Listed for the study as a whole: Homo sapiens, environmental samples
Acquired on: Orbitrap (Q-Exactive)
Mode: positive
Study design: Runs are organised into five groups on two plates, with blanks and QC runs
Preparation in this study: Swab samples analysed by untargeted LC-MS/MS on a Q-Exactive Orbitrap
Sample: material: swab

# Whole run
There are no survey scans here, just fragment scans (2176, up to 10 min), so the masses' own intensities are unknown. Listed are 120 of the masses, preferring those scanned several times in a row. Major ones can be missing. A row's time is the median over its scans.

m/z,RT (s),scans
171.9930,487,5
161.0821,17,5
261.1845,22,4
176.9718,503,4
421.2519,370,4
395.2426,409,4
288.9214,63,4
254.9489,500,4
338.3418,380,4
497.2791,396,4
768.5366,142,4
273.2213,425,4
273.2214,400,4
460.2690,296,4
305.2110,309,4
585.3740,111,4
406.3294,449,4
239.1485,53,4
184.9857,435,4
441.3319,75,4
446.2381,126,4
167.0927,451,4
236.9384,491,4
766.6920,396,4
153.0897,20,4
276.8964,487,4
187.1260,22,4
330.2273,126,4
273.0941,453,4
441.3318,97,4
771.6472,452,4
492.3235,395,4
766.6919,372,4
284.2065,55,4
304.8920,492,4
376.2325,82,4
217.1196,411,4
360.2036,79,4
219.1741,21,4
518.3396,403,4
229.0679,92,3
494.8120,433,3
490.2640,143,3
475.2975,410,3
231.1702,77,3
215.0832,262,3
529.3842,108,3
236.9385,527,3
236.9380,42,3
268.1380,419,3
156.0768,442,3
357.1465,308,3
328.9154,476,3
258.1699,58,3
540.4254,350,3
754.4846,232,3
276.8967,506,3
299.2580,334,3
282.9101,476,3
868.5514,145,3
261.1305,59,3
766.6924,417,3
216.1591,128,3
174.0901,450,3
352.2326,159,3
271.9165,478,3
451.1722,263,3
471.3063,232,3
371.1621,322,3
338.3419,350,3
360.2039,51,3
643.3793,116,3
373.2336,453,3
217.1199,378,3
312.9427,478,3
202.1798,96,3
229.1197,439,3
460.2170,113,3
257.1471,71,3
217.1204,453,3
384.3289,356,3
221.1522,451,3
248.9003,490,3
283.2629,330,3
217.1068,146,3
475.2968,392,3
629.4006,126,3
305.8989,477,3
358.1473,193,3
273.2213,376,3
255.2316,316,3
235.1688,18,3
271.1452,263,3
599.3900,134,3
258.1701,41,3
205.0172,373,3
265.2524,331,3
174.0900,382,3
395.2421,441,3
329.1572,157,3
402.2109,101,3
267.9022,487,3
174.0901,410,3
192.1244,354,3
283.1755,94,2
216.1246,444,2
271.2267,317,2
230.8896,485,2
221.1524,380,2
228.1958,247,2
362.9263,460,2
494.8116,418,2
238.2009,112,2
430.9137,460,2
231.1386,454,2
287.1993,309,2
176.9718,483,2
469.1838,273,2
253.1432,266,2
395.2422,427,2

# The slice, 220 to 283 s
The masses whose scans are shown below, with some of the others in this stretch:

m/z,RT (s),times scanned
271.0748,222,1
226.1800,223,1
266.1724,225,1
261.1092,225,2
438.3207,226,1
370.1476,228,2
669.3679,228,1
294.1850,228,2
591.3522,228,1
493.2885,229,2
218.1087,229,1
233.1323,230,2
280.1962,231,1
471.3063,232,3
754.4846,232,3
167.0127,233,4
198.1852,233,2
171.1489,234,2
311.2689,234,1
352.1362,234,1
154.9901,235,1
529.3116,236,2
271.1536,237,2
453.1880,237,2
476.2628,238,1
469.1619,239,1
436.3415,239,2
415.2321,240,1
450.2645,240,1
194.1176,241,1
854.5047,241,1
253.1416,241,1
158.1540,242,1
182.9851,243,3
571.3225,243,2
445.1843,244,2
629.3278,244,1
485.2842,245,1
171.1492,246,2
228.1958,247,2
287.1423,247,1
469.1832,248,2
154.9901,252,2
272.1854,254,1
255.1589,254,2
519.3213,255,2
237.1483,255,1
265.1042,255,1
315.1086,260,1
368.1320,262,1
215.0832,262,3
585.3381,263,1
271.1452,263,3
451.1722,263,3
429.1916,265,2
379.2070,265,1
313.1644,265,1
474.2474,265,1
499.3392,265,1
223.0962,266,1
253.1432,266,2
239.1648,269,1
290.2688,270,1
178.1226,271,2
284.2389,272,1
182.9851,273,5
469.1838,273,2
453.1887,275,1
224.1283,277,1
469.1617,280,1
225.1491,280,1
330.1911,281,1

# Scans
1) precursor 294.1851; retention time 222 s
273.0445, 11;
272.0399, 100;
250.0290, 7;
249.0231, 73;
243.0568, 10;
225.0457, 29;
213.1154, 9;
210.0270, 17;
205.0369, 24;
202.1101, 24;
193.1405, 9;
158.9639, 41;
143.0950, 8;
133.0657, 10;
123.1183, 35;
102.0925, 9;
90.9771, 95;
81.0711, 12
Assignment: Tentative composition C20H24NO+. This ion alone may not settle the call. Some main peaks are unassigned, so the spectrum may be mixed.

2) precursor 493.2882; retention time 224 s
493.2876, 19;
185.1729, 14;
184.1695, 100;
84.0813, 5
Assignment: Tentative composition C24H42N2NaO7+. This scan alone may not settle the call.
Fragment ions:
  493.2876 = C24H42N2NaO7+ precursor
  184.1695 = C11H22NO+
  84.0813 = C5H10N+

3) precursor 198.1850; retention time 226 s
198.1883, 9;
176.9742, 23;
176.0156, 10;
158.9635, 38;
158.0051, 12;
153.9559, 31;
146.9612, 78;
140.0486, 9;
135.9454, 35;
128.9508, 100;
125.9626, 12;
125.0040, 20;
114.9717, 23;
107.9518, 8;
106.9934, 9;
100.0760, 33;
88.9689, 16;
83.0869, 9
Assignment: Ion formula C12H24NO+; adduct and structure open. This scan alone may not settle the call. Some main peaks are unassigned, so the spectrum may be mixed.

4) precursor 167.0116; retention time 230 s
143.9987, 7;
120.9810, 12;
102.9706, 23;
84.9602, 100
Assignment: Likely inorganic or metal-containing ion.

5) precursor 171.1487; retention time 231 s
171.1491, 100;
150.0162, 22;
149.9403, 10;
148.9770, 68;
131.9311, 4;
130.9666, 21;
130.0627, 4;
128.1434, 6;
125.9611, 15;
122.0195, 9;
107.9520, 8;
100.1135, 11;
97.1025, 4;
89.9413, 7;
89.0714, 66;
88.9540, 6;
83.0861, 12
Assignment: Tentative composition C9H19N2O+.

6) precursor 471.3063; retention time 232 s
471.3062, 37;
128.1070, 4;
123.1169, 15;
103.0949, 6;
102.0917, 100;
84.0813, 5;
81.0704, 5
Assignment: Tentative composition C24H43N2O7+.
Fragment ions:
  471.3062 = C24H43N2O7+ precursor
  128.1070 = C7H14NO+
  123.1169 = C9H15+
  102.0917 = C5H12NO+
  84.0813 = C5H10N+
  81.0704 = C6H9+

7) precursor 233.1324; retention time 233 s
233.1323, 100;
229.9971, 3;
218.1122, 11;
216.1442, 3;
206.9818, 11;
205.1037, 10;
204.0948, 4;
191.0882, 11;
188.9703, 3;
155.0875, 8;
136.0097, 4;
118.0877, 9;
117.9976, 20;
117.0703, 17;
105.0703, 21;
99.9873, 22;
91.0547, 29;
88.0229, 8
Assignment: Ion formula C18H17+; adduct and structure open. This scan alone may not settle the call.

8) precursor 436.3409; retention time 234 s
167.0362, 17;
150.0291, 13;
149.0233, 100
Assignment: C26H46NO4+; most likely C26H42O4 as [M+NH4]+. No structure assigned. Class: Benzene and substituted derivatives.
Candidates for C26H42O4 [M+NH4]+, with the chance of each:
  Dinonyl phthalate, CCCCCCCCCOC(=O)c1ccccc1C(=O)OCCCCCCCCC, p=0.10
  dinonan-2-yl benzene-1,3-dicarboxylate, CCCCCCCC(C)OC(=O)c1cccc(C(=O)OC(C)CCCCCCC)c1, p=0.03
  Di(2,6-dimethyl-4-heptyl) phthalate, CC(C)CC(CC(C)C)OC(=O)c1ccccc1C(=O)OC(CC(C)C)CC(C)C, p=0.03
  other, p=0.84
Fragment ions:
  149.0233 = C8H5O3+

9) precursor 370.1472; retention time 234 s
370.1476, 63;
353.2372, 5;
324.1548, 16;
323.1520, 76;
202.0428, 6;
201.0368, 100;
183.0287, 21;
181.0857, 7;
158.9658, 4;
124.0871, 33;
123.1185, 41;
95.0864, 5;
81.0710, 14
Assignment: Small ions: 124.0871 C6H10N3+, 95.0864 C7H11+. No confident formula. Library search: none.

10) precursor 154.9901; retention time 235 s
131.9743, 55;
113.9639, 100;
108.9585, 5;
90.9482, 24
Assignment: Likely inorganic or metal-containing ion.

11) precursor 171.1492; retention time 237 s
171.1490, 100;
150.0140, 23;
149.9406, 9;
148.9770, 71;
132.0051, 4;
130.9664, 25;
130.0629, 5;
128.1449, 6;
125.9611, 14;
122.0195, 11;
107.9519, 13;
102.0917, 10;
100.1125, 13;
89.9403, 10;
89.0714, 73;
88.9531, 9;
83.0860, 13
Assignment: Ion formula C9H19N2O+; adduct and structure open. This scan alone may not settle the call.

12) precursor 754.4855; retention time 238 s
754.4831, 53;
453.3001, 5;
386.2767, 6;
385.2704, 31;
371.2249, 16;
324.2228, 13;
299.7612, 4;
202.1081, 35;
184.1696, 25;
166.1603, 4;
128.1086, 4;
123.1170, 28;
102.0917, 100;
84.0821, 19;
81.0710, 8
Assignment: Small ions: 123.1170 C9H15+, 102.0917 C5H12NO+. No confident formula. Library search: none.

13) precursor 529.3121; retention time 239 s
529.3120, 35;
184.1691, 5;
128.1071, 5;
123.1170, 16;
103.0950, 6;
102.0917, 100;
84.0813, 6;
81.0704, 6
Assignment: Small ions: 123.1170 C9H15+, 102.0917 C5H12NO+, 84.0813 C5H10N+, 81.0704 C6H9+. No confident formula. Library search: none.

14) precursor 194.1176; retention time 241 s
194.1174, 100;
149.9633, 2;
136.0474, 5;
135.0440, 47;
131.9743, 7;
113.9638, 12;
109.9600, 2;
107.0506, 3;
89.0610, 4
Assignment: Ion formula C11H16NO2+; adduct and structure open. This scan alone may not settle the call.
Fragment ions:
  194.1174 = C11H16NO2+ precursor
  135.0440 = C8H7O2+ (C3H9N lost)

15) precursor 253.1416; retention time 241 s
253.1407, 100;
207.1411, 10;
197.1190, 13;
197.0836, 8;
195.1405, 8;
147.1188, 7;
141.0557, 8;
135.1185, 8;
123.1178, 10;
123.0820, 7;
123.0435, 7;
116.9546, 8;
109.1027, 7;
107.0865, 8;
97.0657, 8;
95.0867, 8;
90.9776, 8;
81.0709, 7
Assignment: Ion formula C12H22NaO4+; adduct and structure open. This ion alone may not settle the call.

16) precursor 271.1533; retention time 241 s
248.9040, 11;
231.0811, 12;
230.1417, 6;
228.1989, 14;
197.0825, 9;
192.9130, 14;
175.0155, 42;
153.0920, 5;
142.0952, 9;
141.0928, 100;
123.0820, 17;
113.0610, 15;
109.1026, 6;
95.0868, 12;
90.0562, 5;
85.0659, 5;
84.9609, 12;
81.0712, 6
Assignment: Tentative composition C14H23O5+. This scan alone may not settle the call. Some main peaks are unassigned, so the spectrum may be mixed.

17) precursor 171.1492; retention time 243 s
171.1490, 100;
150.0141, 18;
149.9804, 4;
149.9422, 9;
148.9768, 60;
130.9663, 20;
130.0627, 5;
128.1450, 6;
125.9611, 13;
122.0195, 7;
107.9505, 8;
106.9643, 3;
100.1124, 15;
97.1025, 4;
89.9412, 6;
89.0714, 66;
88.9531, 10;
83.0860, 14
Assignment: Ion formula C9H19N2O+; adduct and structure open. This scan alone may not settle the call.

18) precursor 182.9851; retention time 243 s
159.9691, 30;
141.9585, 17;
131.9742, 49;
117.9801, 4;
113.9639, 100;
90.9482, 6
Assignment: Likely inorganic or metal-containing ion.

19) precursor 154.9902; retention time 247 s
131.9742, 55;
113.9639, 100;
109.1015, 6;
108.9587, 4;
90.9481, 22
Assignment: Likely iron adduct ion: FeC4H7N2O+.

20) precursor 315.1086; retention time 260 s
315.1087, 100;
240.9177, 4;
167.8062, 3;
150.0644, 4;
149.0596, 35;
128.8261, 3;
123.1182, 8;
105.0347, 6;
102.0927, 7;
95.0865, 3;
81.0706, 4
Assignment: Small ions: 81.0706 C6H9+. Formula candidates: C15H15N4O4+ 0.11. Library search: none.

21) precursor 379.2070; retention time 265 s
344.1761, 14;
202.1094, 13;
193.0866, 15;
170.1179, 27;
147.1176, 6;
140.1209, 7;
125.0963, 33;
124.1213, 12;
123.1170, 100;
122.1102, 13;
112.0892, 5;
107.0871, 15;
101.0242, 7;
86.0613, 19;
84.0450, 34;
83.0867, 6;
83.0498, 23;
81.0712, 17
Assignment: Tentative composition C16H31N2O8+.
Fragment ions:
  193.0866 = C11H13O3+
  170.1179 = C9H16NO2+
  147.1176 = C11H15+
  125.0963 = C8H13O+
  123.1170 = C9H15+
  101.0242 = C4H5O3+
  84.0450 = C4H6NO+
  83.0498 = C5H7O+

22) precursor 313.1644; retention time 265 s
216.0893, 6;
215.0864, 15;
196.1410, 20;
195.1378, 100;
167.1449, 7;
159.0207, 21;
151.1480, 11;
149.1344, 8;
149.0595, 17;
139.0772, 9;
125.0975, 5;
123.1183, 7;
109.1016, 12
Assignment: C16H25O6+; most likely C16H24O6 as [M+H]+. No structure assigned.
Fragment ions:
  195.1378 = C12H19O2+ (C4H6O4 lost)
  151.1480 = C11H19+ (C5H6O6 lost)
  149.0595 = C9H9O2+ (C7H16O4 lost)
  109.1016 = C8H13+

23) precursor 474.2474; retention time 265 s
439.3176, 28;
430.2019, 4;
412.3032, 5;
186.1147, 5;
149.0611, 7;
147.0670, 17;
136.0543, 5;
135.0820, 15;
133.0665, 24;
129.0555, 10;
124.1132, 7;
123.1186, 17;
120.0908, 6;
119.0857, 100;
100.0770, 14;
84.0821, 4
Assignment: Small ions: 147.0670 C7H7N4+, 129.0555 C6H9O3+, 119.0857 C9H11+. No confident formula. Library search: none.

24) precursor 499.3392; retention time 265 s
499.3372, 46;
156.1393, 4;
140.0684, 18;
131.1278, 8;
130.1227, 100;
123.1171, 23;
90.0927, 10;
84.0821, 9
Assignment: Small ions: 130.1227 C7H16NO+, 123.1171 C9H15+. No confident formula. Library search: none.

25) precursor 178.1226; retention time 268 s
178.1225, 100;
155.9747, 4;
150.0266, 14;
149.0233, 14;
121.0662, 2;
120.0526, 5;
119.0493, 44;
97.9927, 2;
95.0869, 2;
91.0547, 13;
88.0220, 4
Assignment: Ion formula C11H16NO+; adduct and structure open. This scan alone may not settle the call.
Fragment ions:
  178.1225 = C11H16NO+ precursor
  119.0493 = C8H7O+ (C3H9N lost)
  91.0547 = C7H7+ (C4H9NO lost)

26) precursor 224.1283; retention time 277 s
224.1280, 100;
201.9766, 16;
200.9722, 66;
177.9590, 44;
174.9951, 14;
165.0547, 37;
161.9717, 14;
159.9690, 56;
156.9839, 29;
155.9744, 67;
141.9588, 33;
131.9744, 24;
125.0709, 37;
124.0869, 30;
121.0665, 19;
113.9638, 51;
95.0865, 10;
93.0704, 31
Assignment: Tentative composition C12H18NO3+. This ion alone may not settle the call. Some main peaks are unassigned, so the spectrum may be mixed.

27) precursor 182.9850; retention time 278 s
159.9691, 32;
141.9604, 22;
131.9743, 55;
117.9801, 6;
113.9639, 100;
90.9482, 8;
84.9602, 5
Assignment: Likely inorganic or metal-containing ion.

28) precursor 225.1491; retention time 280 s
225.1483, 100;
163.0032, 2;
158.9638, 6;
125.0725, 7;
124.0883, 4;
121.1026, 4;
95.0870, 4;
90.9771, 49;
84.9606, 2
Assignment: Tentative composition C13H21O3+. This scan alone may not settle the call.

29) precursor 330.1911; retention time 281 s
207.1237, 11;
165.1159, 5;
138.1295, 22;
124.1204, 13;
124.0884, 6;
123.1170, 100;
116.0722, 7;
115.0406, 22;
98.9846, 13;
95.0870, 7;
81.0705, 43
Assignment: Formula candidates: C16H28NO6+ 0.54. Assuming C16H28NO6+: fragments: 207.1237 C9H19O5+, 123.1170 C9H15+, 81.0705 C6H9+. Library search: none.

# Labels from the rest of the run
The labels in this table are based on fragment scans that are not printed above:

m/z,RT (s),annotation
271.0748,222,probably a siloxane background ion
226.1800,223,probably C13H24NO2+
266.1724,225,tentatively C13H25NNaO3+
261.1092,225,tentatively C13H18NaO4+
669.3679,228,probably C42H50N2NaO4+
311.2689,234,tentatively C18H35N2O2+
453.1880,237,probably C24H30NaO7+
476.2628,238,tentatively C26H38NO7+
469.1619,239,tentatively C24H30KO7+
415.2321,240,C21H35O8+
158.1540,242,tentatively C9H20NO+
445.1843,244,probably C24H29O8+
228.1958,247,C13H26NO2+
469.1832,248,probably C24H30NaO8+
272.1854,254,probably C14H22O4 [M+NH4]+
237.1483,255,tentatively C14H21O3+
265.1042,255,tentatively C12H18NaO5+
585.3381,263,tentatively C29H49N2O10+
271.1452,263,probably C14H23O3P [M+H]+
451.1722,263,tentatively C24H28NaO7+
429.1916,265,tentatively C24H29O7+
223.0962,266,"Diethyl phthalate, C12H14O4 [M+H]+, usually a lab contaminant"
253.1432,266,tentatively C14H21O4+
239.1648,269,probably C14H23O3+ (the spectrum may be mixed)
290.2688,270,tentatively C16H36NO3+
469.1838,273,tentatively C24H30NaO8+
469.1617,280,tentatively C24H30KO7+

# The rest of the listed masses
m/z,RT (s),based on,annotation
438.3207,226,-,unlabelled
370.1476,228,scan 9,unlabelled
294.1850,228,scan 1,tentatively C20H24NO+ (the spectrum may be mixed)
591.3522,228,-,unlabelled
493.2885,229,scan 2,tentatively C24H42N2NaO7+
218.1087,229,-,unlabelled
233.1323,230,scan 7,probably C18H17+
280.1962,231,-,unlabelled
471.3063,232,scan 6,tentatively C24H43N2O7+
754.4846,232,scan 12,unlabelled
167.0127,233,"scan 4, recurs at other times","probably an inorganic or metal-containing ion (perhaps background, or a peak's tail)"
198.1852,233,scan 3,probably C12H24NO+ (the spectrum may be mixed)
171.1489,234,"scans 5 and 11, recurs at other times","tentatively C9H19N2O+ (perhaps background, or a peak's tail)"
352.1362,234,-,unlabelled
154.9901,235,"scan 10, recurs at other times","probably an inorganic or metal-containing ion (perhaps background, or a peak's tail)"
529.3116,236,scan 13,unlabelled
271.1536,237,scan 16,tentatively C14H23O5+ (the spectrum may be mixed)
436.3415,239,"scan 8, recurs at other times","probably C26H42O4 [M+NH4]+ (perhaps background, or a peak's tail)"
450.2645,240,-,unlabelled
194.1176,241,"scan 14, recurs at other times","probably C11H16NO2+ (perhaps background, or a peak's tail)"
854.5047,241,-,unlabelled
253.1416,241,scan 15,probably C12H22NaO4+
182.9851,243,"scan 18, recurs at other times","probably an inorganic or metal-containing ion (perhaps background, or a peak's tail)"
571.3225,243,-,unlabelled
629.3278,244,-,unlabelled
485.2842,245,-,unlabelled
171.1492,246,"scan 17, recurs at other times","probably C9H19N2O+ (perhaps background, or a peak's tail)"
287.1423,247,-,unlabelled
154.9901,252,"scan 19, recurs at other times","probably an iron adduct ion (perhaps background, or a peak's tail)"
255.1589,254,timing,probably [M+H]+ of the molecule that gives 272.1854 (C14H22O4)
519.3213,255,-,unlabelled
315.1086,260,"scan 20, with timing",probably [M+2Na-H]+ of the molecule that gives 271.1452 (C14H23O3P)
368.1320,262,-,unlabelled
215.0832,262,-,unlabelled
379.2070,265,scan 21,tentatively C16H31N2O8+
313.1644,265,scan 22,probably C16H24O6 [M+H]+
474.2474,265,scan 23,unlabelled
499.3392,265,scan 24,unlabelled
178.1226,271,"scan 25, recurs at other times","probably C11H16NO+ (perhaps background, or a peak's tail)"
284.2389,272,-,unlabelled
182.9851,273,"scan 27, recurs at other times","probably an inorganic or metal-containing ion (perhaps background, or a peak's tail)"
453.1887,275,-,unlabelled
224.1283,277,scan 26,tentatively C12H18NO3+ (the spectrum may be mixed)
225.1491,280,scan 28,tentatively C13H21O3+
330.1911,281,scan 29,unlabelled

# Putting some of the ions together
- At 254 s, 2 masses probably come from one molecule, C14H22O4: 272.1854 [M+NH4]+ and 255.1589 [M+H]+.
- At 263 s, 2 masses probably come from one molecule, C14H23O3P: 271.1452 [M+H]+ and 315.1086 [M+2Na-H]+.